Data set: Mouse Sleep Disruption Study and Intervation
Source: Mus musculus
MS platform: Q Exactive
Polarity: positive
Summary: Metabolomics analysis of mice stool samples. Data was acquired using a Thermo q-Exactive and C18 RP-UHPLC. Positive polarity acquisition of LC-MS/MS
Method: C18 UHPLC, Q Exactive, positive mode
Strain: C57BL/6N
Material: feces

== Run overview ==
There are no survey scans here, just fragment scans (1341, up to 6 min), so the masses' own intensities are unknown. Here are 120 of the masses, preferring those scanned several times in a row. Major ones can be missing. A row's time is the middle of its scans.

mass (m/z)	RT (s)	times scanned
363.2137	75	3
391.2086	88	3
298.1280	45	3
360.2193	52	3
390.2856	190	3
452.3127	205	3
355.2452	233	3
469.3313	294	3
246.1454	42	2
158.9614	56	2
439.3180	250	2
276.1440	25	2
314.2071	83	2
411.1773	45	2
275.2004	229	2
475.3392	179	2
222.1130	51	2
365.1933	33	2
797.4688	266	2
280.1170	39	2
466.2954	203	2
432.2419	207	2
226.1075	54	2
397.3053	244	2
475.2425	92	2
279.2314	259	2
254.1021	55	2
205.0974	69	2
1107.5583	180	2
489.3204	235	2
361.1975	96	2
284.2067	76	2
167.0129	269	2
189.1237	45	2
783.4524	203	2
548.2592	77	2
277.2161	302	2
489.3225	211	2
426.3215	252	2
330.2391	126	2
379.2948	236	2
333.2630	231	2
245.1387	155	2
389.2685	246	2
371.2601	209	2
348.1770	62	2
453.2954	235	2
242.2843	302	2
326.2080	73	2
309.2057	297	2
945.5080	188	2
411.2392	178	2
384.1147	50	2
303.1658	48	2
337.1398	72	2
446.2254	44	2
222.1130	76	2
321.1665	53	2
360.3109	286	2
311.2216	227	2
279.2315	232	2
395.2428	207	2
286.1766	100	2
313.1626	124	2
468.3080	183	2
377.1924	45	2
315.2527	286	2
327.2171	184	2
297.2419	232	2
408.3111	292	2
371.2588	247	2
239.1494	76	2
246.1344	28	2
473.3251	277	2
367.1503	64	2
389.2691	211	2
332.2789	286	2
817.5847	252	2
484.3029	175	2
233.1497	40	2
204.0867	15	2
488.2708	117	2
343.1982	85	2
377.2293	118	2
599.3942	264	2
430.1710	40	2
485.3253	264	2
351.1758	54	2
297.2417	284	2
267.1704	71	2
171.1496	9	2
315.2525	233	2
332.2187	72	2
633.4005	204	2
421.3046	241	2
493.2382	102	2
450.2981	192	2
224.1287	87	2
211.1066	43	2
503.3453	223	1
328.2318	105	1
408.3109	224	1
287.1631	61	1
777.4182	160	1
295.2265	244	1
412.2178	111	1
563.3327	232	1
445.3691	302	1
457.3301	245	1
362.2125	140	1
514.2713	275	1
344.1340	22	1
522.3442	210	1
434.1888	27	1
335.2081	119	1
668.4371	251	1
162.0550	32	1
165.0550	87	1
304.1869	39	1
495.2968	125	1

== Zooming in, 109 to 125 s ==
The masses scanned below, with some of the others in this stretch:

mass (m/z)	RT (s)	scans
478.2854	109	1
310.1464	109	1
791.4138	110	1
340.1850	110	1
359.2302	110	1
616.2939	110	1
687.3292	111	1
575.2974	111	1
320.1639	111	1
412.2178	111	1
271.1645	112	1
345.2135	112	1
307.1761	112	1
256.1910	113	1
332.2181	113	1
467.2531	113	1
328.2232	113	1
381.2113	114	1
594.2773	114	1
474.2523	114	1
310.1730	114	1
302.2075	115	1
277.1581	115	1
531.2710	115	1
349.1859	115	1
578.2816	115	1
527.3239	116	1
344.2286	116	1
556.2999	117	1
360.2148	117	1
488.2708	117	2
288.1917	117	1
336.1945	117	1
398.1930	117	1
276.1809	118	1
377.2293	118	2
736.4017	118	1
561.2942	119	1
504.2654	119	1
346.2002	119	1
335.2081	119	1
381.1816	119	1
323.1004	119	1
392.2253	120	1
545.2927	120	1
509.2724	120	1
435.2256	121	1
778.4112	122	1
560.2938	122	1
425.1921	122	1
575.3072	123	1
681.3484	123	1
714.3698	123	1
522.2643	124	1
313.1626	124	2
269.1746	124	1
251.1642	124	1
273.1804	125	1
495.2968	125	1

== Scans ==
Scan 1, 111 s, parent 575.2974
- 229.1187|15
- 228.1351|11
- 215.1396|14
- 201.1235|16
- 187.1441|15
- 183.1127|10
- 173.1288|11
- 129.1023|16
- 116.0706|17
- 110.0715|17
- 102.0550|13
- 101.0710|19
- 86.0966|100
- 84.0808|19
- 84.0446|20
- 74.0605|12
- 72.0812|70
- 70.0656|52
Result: Fragments with one fitting formula: 116.0706 C5H10NO2+, 102.0550 C4H8NO2+, 101.0710 C4H9N2O+, 86.0966 C5H12N+, 84.0808 C5H10N+, 84.0446 C4H6NO+, 74.0605 C3H8NO+, 72.0812 C4H10N+, 70.0656 C4H8N+.

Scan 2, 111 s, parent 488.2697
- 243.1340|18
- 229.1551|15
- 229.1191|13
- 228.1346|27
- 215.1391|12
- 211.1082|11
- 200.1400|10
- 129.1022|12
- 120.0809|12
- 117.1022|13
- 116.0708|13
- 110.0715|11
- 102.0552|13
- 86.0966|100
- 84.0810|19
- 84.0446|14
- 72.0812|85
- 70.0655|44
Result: Ion C21H38N5O8+, likely [M+H]+ of C21H37N5O8; structure open.
Chance of each structure for C21H37N5O8 [M+H]+: CC(C)CC(NC(=O)C(CCC(=O)O)NC(=O)C(CCC(N)=O)NC(=O)C(N)C(C)C)C(=O)O (in silico) (0.09); CCC(C)C(NC(=O)C(CCC(=O)O)NC(=O)C(CCC(N)=O)NC(=O)C(N)C(C)C)C(=O)O (in silico) (0.04); none of these (0.87)
Fragment ions: 243.1340 C11H19N2O4+; 229.1551 C11H21N2O3+; 229.1191 C10H17N2O4+; 228.1346 C10H18N3O3+; 215.1391 C10H19N2O3+; 211.1082 C10H15N2O3+; 200.1400 C9H18N3O2+; 129.1022 C6H13N2O+; 120.0809 C8H10N+; 117.1022 C5H13N2O+; 116.0708 C5H10NO2+; 110.0715 C5H8N3+; 102.0552 C4H8NO2+; 86.0966 C5H12N+; 84.0810 C5H10N+; 84.0446 C4H6NO+; 72.0812 C4H10N+; 70.0655 C4H8N+

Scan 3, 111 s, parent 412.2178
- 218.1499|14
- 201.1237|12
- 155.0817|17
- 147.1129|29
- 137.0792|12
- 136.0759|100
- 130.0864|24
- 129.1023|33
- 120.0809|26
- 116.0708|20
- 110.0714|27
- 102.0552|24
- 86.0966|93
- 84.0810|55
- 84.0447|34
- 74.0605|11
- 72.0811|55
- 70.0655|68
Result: Fragments with one fitting formula: 120.0809 C8H10N+, 116.0708 C5H10NO2+, 102.0552 C4H8NO2+, 86.0966 C5H12N+, 84.0810 C5H10N+, 84.0447 C4H6NO+, 74.0605 C3H8NO+, 72.0811 C4H10N+, 70.0655 C4H8N+.

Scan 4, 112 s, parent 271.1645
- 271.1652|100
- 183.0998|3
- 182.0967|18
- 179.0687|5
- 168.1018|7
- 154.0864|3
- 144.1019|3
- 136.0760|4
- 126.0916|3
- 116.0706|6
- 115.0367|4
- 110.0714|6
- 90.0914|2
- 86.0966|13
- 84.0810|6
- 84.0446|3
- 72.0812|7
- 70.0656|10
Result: Tentative composition C13H23N2O4+.
Fragment ions: 271.1652 precursor; 182.0967 C13H12N+; 168.1018 C9H14NO2+; 154.0864 C8H12NO2+; 144.1019 C7H14NO2+; 136.0760 C8H10NO+; 126.0916 C7H12NO+; 116.0706 C5H10NO2+; 90.0914 C4H12NO+; 86.0966 C5H12N+; 84.0810 C5H10N+; 84.0446 C4H6NO+; 72.0812 C4H10N+; 70.0656 C4H8N+

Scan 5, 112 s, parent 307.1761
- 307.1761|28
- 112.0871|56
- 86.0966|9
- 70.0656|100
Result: Candidate ion formulas, none certain: C15H23N4O3+, score 0.58. If C15H23N4O3+: fragment formulas: 112.0871 C5H10N3+, 86.0966 C5H12N+, 70.0656 C4H8N+.

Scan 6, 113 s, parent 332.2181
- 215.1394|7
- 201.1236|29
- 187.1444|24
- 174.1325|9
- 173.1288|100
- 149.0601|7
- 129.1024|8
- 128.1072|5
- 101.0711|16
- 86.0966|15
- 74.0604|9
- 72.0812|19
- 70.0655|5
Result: Ion C15H30N3O5+, likely [M+H]+ of C15H29N3O5; structure open.
Chance of each structure for C15H29N3O5 [M+H]+: Thr-Val-Ile, CCC(C)C(NC(=O)C(NC(=O)C(N)C(C)O)C(C)C)C(=O)O (0.19); Thr-Val-Leu, CC(C)CC(NC(=O)C(NC(=O)C(N)C(C)O)C(C)C)C(=O)O (0.17); none of these (0.64)
Fragment ions: 215.1394 C10H19N2O3+; 201.1236 C9H17N2O3+; 187.1444 C9H19N2O2+; 173.1288 C8H17N2O2+; 149.0601 C9H9O2+; 129.1024 C6H13N2O+; 128.1072 C7H14NO+; 101.0711 C4H9N2O+; 86.0966 C5H12N+; 74.0604 C3H8NO+; 72.0812 C4H10N+; 70.0655 C4H8N+

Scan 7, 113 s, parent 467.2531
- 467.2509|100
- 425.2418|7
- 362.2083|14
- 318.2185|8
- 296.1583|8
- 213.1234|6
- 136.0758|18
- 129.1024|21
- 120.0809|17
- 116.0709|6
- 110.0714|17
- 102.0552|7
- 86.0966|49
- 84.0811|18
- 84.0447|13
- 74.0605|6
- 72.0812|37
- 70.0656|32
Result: Tentative composition C22H35N4O7+.
Fragment ions: 467.2509 precursor; 425.2418 C20H33N4O6+ (C2H2O lost); 362.2083 C19H28N3O4+; 318.2185 C18H28N3O2+; 213.1234 C10H17N2O3+; 136.0758 C8H10NO+; 129.1024 C6H13N2O+; 120.0809 C8H10N+; 116.0709 C5H10NO2+; 110.0714 C5H8N3+; 102.0552 C4H8NO2+; 86.0966 C5H12N+; 84.0811 C5H10N+; 84.0447 C4H6NO+; 74.0605 C3H8NO+; 72.0812 C4H10N+; 70.0656 C4H8N+

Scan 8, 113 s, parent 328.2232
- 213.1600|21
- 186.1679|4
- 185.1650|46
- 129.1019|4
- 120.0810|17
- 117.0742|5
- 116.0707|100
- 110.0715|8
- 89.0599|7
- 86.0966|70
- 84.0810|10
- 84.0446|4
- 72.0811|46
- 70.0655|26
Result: Ion C16H30N3O4+, likely [M+H]+ of C16H29N3O4; structure open.
Chance of each structure for C16H29N3O4 [M+H]+: Ile-Val-Pro, CCC(C)C(N)C(=O)NC(C(=O)N1CCCC1C(=O)O)C(C)C (0.10); Val-Ile-Pro, CCC(C)C(NC(=O)C(N)C(C)C)C(=O)N1CCCC1C(=O)O (0.08); Leu-Val-Pro, CC(C)CC(N)C(=O)NC(C(=O)N1CCCC1C(=O)O)C(C)C (0.06); Val-Leu-Pro, CC(C)CC(NC(=O)C(N)C(C)C)C(=O)N1CCCC1C(=O)O (0.04); none of these (0.72)
Fragment ions: 213.1600 C11H21N2O2+; 185.1650 C10H21N2O+; 129.1019 C6H13N2O+; 120.0810 C8H10N+; 116.0707 C5H10NO2+; 110.0715 C5H8N3+; 86.0966 C5H12N+; 84.0810 C5H10N+; 84.0446 C4H6NO+; 72.0811 C4H10N+; 70.0655 C4H8N+

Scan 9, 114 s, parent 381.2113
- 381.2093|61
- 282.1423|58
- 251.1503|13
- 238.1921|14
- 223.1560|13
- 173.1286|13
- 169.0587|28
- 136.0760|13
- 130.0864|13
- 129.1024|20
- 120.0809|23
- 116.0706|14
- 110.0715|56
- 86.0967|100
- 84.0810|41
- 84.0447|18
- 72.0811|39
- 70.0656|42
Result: Ion C16H30N4NaO5+, likely [M+Na]+ of C16H30N4O5; structure open.
Chance of each structure for C16H30N4O5 [M+Na]+: Ile-Gln-Val, CCC(C)C(N)C(=O)NC(CCC(N)=O)C(=O)NC(C(=O)O)C(C)C (0.14); Leu-Gln-Val, CC(C)CC(N)C(=O)NC(CCC(N)=O)C(=O)NC(C(=O)O)C(C)C (0.03); none of these (0.83)
Fragment ions: 381.2093 precursor; 282.1423 C11H21N3NaO4+ (C5H9NO lost); 251.1503 C12H19N4O2+; 238.1921 C13H24N3O+; 223.1560 C11H19N4O+; 173.1286 C8H17N2O2+; 169.0587 C5H10N2NaO3+; 136.0760 C8H10NO+; 130.0864 C6H12NO2+; 129.1024 C6H13N2O+; 120.0809 C8H10N+; 116.0706 C5H10NO2+; 110.0715 C5H8N3+; 86.0967 C5H12N+; 84.0810 C5H10N+; 84.0447 C4H6NO+; 72.0811 C4H10N+; 70.0656 C4H8N+

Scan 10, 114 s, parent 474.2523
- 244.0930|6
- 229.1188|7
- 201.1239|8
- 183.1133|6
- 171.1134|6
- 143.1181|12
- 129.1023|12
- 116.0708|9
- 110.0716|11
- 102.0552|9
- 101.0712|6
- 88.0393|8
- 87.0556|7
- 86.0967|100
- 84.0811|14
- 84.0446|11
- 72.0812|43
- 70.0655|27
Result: Ion C20H36N5O8+, likely [M+H]+ of C20H35N5O8; structure open.
Fragment ions: 244.0930 C9H14N3O5+; 229.1188 C10H17N2O4+; 201.1239 C9H17N2O3+; 183.1133 C9H15N2O2+; 171.1134 C8H15N2O2+; 143.1181 C7H15N2O+; 129.1023 C6H13N2O+; 116.0708 C5H10NO2+; 110.0716 C5H8N3+; 102.0552 C4H8NO2+; 101.0712 C4H9N2O+; 88.0393 C3H6NO2+; 87.0556 C3H7N2O+; 86.0967 C5H12N+; 84.0811 C5H10N+; 84.0446 C4H6NO+; 72.0812 C4H10N+; 70.0655 C4H8N+

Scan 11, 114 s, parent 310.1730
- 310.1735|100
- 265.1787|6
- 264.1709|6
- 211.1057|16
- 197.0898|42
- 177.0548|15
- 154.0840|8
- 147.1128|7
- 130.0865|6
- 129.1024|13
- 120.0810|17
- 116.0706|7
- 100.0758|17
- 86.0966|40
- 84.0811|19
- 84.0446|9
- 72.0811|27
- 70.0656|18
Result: Ion C13H25N3NaO4+, likely [M+Na]+ of C13H25N3O4; structure open.
Fragment ions: 310.1735 precursor; 211.1057 C8H16N2NaO3+ (C5H9NO lost); 197.0898 C7H14N2NaO3+; 154.0840 C6H13NNaO2+; 147.1128 C6H15N2O2+; 130.0865 C6H12NO2+; 129.1024 C6H13N2O+; 120.0810 C8H10N+; 116.0706 C5H10NO2+; 100.0758 C5H10NO+; 86.0966 C5H12N+; 84.0811 C5H10N+; 84.0446 C4H6NO+; 72.0811 C4H10N+; 70.0656 C4H8N+

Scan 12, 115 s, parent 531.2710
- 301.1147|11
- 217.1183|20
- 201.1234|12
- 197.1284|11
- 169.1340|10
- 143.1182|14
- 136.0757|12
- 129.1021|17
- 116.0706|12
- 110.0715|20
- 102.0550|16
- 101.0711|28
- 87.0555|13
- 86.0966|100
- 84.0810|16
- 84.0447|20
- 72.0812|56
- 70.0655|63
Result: Fragments with one fitting formula: 116.0706 C5H10NO2+, 102.0550 C4H8NO2+, 101.0711 C4H9N2O+, 87.0555 C3H7N2O+, 86.0966 C5H12N+, 84.0810 C5H10N+, 84.0447 C4H6NO+, 72.0812 C4H10N+, 70.0655 C4H8N+. Candidate ion formulas, none certain: C28H39N2O8+, score 0.09.

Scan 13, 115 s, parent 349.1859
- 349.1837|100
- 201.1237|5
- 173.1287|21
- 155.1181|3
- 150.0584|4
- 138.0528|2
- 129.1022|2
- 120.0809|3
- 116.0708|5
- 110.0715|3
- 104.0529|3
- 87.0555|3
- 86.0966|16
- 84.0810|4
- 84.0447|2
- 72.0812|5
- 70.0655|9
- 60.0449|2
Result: Fragments with one fitting formula: 120.0809 C8H10N+, 116.0708 C5H10NO2+, 87.0555 C3H7N2O+, 86.0966 C5H12N+, 84.0810 C5H10N+, 84.0447 C4H6NO+, 72.0812 C4H10N+, 70.0655 C4H8N+, 60.0449 C2H6NO+.

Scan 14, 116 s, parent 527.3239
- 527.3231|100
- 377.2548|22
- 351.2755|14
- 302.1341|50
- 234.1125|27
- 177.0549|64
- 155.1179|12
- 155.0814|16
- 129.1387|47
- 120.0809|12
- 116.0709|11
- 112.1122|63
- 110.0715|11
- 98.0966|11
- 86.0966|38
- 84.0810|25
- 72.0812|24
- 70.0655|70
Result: Ion C29H43N4O5+, likely [M+H]+ of C29H42N4O5; structure open. A better scan would help confirm this.
Fragment ions: 527.3231 precursor; 377.2548 C20H33N4O3+; 351.2755 C19H35N4O2+; 234.1125 C13H16NO3+; 177.0549 C10H9O3+; 155.1179 C8H15N2O+; 155.0814 C7H11N2O2+; 129.1387 C7H17N2+; 120.0809 C8H10N+; 116.0709 C5H10NO2+; 112.1122 C7H14N+; 110.0715 C5H8N3+; 98.0966 C6H12N+; 86.0966 C5H12N+; 84.0810 C5H10N+; 72.0812 C4H10N+; 70.0655 C4H8N+

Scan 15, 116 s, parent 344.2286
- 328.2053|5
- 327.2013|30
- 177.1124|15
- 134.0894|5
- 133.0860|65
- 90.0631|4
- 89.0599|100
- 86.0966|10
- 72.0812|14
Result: [M+NH4]+ of C14H30O8: heptaethylene glycol, OCCOCCOCCOCCOCCOCCOCCO, or an isomer much like it.
Chance of each structure for C14H30O8 [M+NH4]+: heptaethylene glycol, OCCOCCOCCOCCOCCOCCOCCO (0.47); none of these (0.53)
Fragment ions: 327.2013 C14H31O8+ (NH3 lost); 177.1124 C8H17O4+; 133.0860 C6H13O3+; 89.0599 C4H9O2+

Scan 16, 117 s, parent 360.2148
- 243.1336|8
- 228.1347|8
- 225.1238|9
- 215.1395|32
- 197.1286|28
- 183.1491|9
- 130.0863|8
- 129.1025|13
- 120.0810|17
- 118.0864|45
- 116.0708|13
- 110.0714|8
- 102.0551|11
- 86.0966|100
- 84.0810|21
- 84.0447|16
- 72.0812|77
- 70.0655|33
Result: [M+H]+ of C16H29N3O6; a weak lead is Glu-Ile-Val, CCC(C)C(NC(=O)C(N)CCC(=O)O)C(=O)NC(C(=O)O)C(C)C or something close to it.
Chance of each structure for C16H29N3O6 [M+H]+: Glu-Ile-Val, CCC(C)C(NC(=O)C(N)CCC(=O)O)C(=O)NC(C(=O)O)C(C)C (0.34); Glu-Leu-Val, CC(C)CC(NC(=O)C(N)CCC(=O)O)C(=O)NC(C(=O)O)C(C)C (0.09); none of these (0.57)
Fragment ions: 243.1336 C11H19N2O4+; 228.1347 C10H18N3O3+; 225.1238 C11H17N2O3+; 215.1395 C10H19N2O3+; 197.1286 C10H17N2O2+; 183.1491 C10H19N2O+; 130.0863 C6H12NO2+; 129.1025 C6H13N2O+; 120.0810 C8H10N+; 118.0864 C5H12NO2+; 116.0708 C5H10NO2+; 110.0714 C5H8N3+; 102.0551 C4H8NO2+; 86.0966 C5H12N+; 84.0810 C5H10N+; 84.0447 C4H6NO+; 72.0812 C4H10N+; 70.0655 C4H8N+

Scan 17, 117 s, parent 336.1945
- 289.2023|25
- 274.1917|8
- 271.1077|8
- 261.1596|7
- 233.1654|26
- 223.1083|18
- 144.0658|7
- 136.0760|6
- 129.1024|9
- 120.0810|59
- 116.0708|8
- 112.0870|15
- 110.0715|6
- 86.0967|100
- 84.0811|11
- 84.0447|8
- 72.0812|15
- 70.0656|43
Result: [M+H]+ of C17H25N3O4; a weak lead is Phe-Leu-Gly, CC(C)CC(NC(=O)C(N)Cc1ccccc1)C(=O)NCC(=O)O or something close to it.
Fragment ions: 274.1917 C16H24N3O+ (CH2O3 lost); 261.1596 C15H21N2O2+ (C2H5NO2 lost); 233.1654 C14H21N2O+; 223.1083 C11H15N2O3+; 144.0658 C6H10NO3+; 136.0760 C8H10NO+; 129.1024 C6H13N2O+; 120.0810 C8H10N+; 116.0708 C5H10NO2+; 112.0870 C5H10N3+; 110.0715 C5H8N3+; 86.0967 C5H12N+; 84.0811 C5H10N+; 84.0447 C4H6NO+; 72.0812 C4H10N+; 70.0656 C4H8N+

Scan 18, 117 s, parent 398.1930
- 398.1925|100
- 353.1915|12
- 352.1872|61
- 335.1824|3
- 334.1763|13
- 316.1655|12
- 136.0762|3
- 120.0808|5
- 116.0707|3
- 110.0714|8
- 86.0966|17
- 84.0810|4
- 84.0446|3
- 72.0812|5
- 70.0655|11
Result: Tentative composition C18H28N3O7+.
Fragment ions: 398.1925 precursor; 352.1872 C17H26N3O5+ (CH2O2 lost); 334.1763 C17H24N3O4+ (CH2O2 + H2O lost); 316.1655 C17H22N3O3+; 136.0762 C8H10NO+; 120.0808 C8H10N+; 116.0707 C5H10NO2+; 110.0714 C5H8N3+; 86.0966 C5H12N+; 84.0810 C5H10N+; 84.0446 C4H6NO+; 72.0812 C4H10N+; 70.0655 C4H8N+

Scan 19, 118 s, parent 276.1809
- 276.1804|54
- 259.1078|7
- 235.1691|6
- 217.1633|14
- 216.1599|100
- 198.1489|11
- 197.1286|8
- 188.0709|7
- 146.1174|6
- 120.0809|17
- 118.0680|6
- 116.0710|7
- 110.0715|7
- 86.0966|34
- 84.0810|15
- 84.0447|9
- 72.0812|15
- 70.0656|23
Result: Ion C13H26NO5+, likely [M+H]+ of C13H25NO5; structure open.
Fragment ions: 276.1804 precursor; 216.1599 C11H22NO3+ (C2H4O2 lost); 198.1489 C11H20NO2+ (C2H6O3 lost); 146.1174 C7H16NO2+; 120.0809 C8H10N+; 116.0710 C5H10NO2+; 86.0966 C5H12N+; 84.0810 C5H10N+; 84.0447 C4H6NO+; 72.0812 C4H10N+; 70.0656 C4H8N+

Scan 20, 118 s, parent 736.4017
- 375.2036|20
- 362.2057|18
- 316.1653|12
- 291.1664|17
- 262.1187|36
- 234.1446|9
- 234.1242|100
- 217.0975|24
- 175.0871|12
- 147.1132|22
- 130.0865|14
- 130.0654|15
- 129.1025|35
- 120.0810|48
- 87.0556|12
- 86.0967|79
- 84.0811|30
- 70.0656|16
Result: Ion C33H54N9O10+, likely [M+H]+ of C33H53N9O10; structure open.
Chance of each structure for C33H53N9O10 [M+H]+: CC(C)CC(NC(=O)C(Cc1ccccc1)NC(=O)C(N)CC(N)=O)C(=O)NC(C)C(=O)NCC(=O)NC(CO)C(=O)NC(CCCCN)C(=O)O (in silico) (0.16); none of these (0.84)
Fragment ions: 262.1187 C13H16N3O3+; 234.1446 C9H20N3O4+; 234.1242 C12H16N3O2+; 217.0975 C12H13N2O2+; 175.0871 C10H11N2O+; 147.1132 C6H15N2O2+; 130.0865 C6H12NO2+; 130.0654 C9H8N+; 129.1025 C6H13N2O+; 120.0810 C8H10N+; 87.0556 C3H7N2O+; 86.0967 C5H12N+; 84.0811 C5H10N+; 70.0656 C4H8N+

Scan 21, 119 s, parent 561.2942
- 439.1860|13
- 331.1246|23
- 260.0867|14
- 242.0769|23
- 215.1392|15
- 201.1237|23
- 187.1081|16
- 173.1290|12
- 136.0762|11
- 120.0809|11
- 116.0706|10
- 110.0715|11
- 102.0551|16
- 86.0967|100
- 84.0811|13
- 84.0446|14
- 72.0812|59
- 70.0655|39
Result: Fragments with one fitting formula: 120.0809 C8H10N+, 116.0706 C5H10NO2+, 102.0551 C4H8NO2+, 86.0967 C5H12N+, 84.0811 C5H10N+, 84.0446 C4H6NO+, 72.0812 C4H10N+, 70.0655 C4H8N+.

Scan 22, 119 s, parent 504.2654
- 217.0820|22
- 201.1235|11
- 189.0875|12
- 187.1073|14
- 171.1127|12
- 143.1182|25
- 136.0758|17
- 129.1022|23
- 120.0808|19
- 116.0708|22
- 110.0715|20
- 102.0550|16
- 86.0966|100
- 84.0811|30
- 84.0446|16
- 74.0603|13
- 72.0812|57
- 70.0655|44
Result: Tentative composition C21H38N5O9+. The call may need more than this one scan.
Fragment ions: 217.0820 C8H13N2O5+; 201.1235 C9H17N2O3+; 189.0875 C7H13N2O4+; 187.1073 C8H15N2O3+; 171.1127 C8H15N2O2+; 143.1182 C7H15N2O+; 136.0758 C8H10NO+; 129.1022 C6H13N2O+; 120.0808 C8H10N+; 116.0708 C5H10NO2+; 110.0715 C5H8N3+; 102.0550 C4H8NO2+; 86.0966 C5H12N+; 84.0811 C5H10N+; 84.0446 C4H6NO+; 74.0603 C3H8NO+; 72.0812 C4H10N+; 70.0655 C4H8N+

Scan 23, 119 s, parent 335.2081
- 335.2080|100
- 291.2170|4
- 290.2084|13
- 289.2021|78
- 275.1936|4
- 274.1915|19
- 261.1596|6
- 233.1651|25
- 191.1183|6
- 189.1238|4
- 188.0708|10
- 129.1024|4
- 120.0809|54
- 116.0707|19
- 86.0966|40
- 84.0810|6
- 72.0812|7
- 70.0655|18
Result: Losses from the precursor: CH2O2 to 289.2021. Candidate ion formulas, none certain: C17H27N4O3+, score 0.64. If right, neutral C17H26N4O3, [M+H]+. If C17H27N4O3+: fragment formulas: 291.2170 C16H27N4O+, 289.2021 C16H25N4O+, 274.1915 C16H24N3O+, 261.1596 C15H21N2O2+, 233.1651 C14H21N2O+, 191.1183 C11H15N2O+, 189.1238 C8H17N2O3+, 188.0708 C11H10NO2+, 129.1024 C6H13N2O+, 120.0809 C8H10N+, 116.0707 C5H10NO2+, 86.0966 C5H12N+, 84.0810 C5H10N+, 72.0812 C4H10N+, 70.0655 C4H8N+.

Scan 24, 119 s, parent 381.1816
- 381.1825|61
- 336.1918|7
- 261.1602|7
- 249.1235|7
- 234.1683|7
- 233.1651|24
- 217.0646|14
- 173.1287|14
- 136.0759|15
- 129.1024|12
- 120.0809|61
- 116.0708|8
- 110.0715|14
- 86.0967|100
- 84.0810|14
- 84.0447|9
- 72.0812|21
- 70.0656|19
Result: Fragments with one fitting formula: 120.0809 C8H10N+, 116.0708 C5H10NO2+, 86.0967 C5H12N+, 84.0810 C5H10N+, 84.0447 C4H6NO+, 72.0812 C4H10N+, 70.0656 C4H8N+. Candidate ion formulas, none certain: C22H25N2O4+, score 0.41.

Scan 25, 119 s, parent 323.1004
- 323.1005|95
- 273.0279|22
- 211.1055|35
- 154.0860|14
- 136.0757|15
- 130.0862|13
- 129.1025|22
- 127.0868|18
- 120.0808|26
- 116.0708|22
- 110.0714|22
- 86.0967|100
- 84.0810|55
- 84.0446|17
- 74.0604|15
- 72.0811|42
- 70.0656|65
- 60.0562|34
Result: Fragments with one fitting formula: 120.0808 C8H10N+, 116.0708 C5H10NO2+, 86.0967 C5H12N+, 84.0810 C5H10N+, 84.0446 C4H6NO+, 74.0604 C3H8NO+, 72.0811 C4H10N+, 70.0656 C4H8N+. Candidate ion formulas, none certain: C11H20N2O7P+, score 0.17.

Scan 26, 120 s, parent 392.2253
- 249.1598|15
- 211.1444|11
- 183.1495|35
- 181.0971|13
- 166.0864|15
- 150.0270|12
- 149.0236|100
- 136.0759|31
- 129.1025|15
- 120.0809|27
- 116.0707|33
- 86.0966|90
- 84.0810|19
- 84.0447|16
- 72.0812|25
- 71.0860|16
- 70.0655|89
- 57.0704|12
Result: Tentative composition C22H34NO3S+. The call may need more than this one scan.
Fragment ions: 166.0864 C9H12NO2+; 149.0236 C8H5O3+; 136.0759 C8H10NO+; 120.0809 C8H10N+; 116.0707 C5H10NO2+; 86.0966 C5H12N+; 84.0810 C5H10N+; 84.0447 C4H6NO+; 72.0812 C4H10N+; 71.0860 C5H11+; 70.0655 C4H8N+; 57.0704 C4H9+

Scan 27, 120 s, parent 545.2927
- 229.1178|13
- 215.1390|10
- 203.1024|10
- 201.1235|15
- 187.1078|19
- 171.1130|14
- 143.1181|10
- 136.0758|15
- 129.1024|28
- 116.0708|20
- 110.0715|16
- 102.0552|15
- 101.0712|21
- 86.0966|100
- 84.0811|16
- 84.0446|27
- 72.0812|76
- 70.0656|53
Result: Ion C23H41N6O9+, likely [M+H]+ of C23H40N6O9; structure open. A better scan would help confirm this.
Fragment ions: 229.1178 C10H17N2O4+; 215.1390 C10H19N2O3+; 203.1024 C8H15N2O4+; 201.1235 C9H17N2O3+; 187.1078 C8H15N2O3+; 171.1130 C8H15N2O2+; 143.1181 C7H15N2O+; 136.0758 C8H10NO+; 129.1024 C6H13N2O+; 116.0708 C5H10NO2+; 110.0715 C5H8N3+; 102.0552 C4H8NO2+; 101.0712 C4H9N2O+; 86.0966 C5H12N+; 84.0811 C5H10N+; 84.0446 C4H6NO+; 72.0812 C4H10N+; 70.0656 C4H8N+

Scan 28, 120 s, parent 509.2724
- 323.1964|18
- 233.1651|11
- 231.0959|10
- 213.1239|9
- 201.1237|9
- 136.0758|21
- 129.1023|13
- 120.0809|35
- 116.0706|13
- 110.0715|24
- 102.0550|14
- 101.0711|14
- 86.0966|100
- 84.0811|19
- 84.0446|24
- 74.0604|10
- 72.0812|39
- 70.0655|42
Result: Appears at about the same time as scan 27, and the two masses fit one molecule, C23H40N6O9, as [M+H]+ there and [M+H-2H2O]+ here. Going by this scan only: Fragments with one fitting formula: 120.0809 C8H10N+, 116.0706 C5H10NO2+, 102.0550 C4H8NO2+, 101.0711 C4H9N2O+, 86.0966 C5H12N+, 84.0811 C5H10N+, 84.0446 C4H6NO+, 74.0604 C3H8NO+, 72.0812 C4H10N+, 70.0655 C4H8N+.

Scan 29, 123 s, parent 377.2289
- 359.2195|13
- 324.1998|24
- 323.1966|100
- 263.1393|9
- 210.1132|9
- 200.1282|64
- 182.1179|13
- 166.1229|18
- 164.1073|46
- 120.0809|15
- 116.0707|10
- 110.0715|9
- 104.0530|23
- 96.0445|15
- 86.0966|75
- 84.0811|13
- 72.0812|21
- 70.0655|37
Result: Ion C17H33N2O7+, likely [M+H]+ of C17H32N2O7; structure open.
Fragment ions: 359.2195 C17H31N2O6+ (H2O lost); 323.1966 C17H27N2O4+ (3 H2O lost); 263.1393 C14H19N2O3+; 200.1282 C10H18NO3+; 182.1179 C10H16NO2+; 166.1229 C10H16NO+; 164.1073 C10H14NO+; 120.0809 C8H10N+; 116.0707 C5H10NO2+; 96.0445 C5H6NO+; 86.0966 C5H12N+; 84.0811 C5H10N+; 72.0812 C4H10N+; 70.0655 C4H8N+

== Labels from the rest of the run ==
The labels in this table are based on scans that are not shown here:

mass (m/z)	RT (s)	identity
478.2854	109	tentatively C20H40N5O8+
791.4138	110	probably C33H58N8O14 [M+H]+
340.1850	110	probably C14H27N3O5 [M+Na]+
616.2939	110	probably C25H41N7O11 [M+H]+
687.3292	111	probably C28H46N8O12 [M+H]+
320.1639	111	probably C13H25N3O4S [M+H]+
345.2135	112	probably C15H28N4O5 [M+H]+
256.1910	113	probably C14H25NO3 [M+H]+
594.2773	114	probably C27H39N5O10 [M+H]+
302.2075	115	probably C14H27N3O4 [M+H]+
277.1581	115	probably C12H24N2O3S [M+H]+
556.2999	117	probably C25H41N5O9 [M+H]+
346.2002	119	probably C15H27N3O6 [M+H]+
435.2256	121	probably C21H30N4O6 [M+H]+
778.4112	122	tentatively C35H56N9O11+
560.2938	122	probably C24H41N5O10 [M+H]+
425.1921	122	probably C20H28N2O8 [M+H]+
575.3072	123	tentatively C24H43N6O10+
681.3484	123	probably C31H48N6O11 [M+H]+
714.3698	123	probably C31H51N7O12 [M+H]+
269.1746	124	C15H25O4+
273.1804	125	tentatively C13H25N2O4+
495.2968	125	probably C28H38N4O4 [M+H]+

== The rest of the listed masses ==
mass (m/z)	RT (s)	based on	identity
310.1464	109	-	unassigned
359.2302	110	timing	probably [M+H]+ of the molecule that gives 381.2113 (C16H30N4O5)
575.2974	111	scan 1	unassigned
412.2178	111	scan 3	unassigned
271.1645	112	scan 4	tentatively C13H23N2O4+
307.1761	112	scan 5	unassigned
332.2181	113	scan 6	probably C15H29N3O5 [M+H]+
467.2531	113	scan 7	tentatively C22H35N4O7+
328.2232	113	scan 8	probably C16H29N3O4 [M+H]+
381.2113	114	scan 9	probably C16H30N4O5 [M+Na]+
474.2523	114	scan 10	probably C20H35N5O8 [M+H]+
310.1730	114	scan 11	probably C13H25N3O4 [M+Na]+
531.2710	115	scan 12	unassigned
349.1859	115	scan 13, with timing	probably [M+Na]+ of the molecule that gives 344.2286 (heptaethylene glycol or an isomer), usually a lab contaminant
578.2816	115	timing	probably [M+Na]+ of the molecule that gives 556.2999 (C25H41N5O9)
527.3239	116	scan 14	probably C29H42N4O5 [M+H]+
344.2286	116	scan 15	heptaethylene glycol or an isomer, C14H30O8 [M+NH4]+, usually a lab contaminant
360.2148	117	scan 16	tentatively Glu-Ile-Val or an isomer, C16H29N3O6 [M+H]+
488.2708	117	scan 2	probably C21H37N5O8 [M+H]+
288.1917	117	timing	probably [M+H]+ of the molecule that gives 310.1730 (C13H25N3O4)
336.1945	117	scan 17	tentatively Phe-Leu-Gly or an isomer, C17H25N3O4 [M+H]+
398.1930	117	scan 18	tentatively C18H28N3O7+
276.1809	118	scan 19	probably C13H25NO5 [M+H]+
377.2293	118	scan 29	probably C17H32N2O7 [M+H]+
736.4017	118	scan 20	probably C33H53N9O10 [M+H]+
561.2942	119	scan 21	unassigned
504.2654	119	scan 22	tentatively C21H38N5O9+
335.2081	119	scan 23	unassigned
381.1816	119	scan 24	unassigned
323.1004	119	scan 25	unassigned
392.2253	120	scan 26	tentatively C22H34NO3S+
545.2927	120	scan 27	probably C23H40N6O9 [M+H]+
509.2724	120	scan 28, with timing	probably [M+H-2H2O]+ of the molecule that gives 545.2927 (C23H40N6O9)
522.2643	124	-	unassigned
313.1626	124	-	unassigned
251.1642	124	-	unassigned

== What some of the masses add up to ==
- At 114 s, 2 masses probably come from one molecule, C16H30N4O5: 381.2113 [M+Na]+ and 359.2302 [M+H]+.
- At 114 s, 2 masses probably come from one molecule, C13H25N3O4: 310.1730 [M+Na]+ and 288.1917 [M+H]+.
- At 116 s, 2 masses probably come from one molecule, heptaethylene glycol or an isomer (C14H30O8), usually a lab contaminant: 344.2286 [M+NH4]+ and 349.1859 [M+Na]+.
- At 117 s, 2 masses probably come from one molecule, C25H41N5O9: 556.2999 [M+H]+ and 578.2816 [M+Na]+.
- At 120 s, 2 masses probably come from one molecule, C23H40N6O9: 545.2927 [M+H]+ and 509.2724 [M+H-2H2O]+.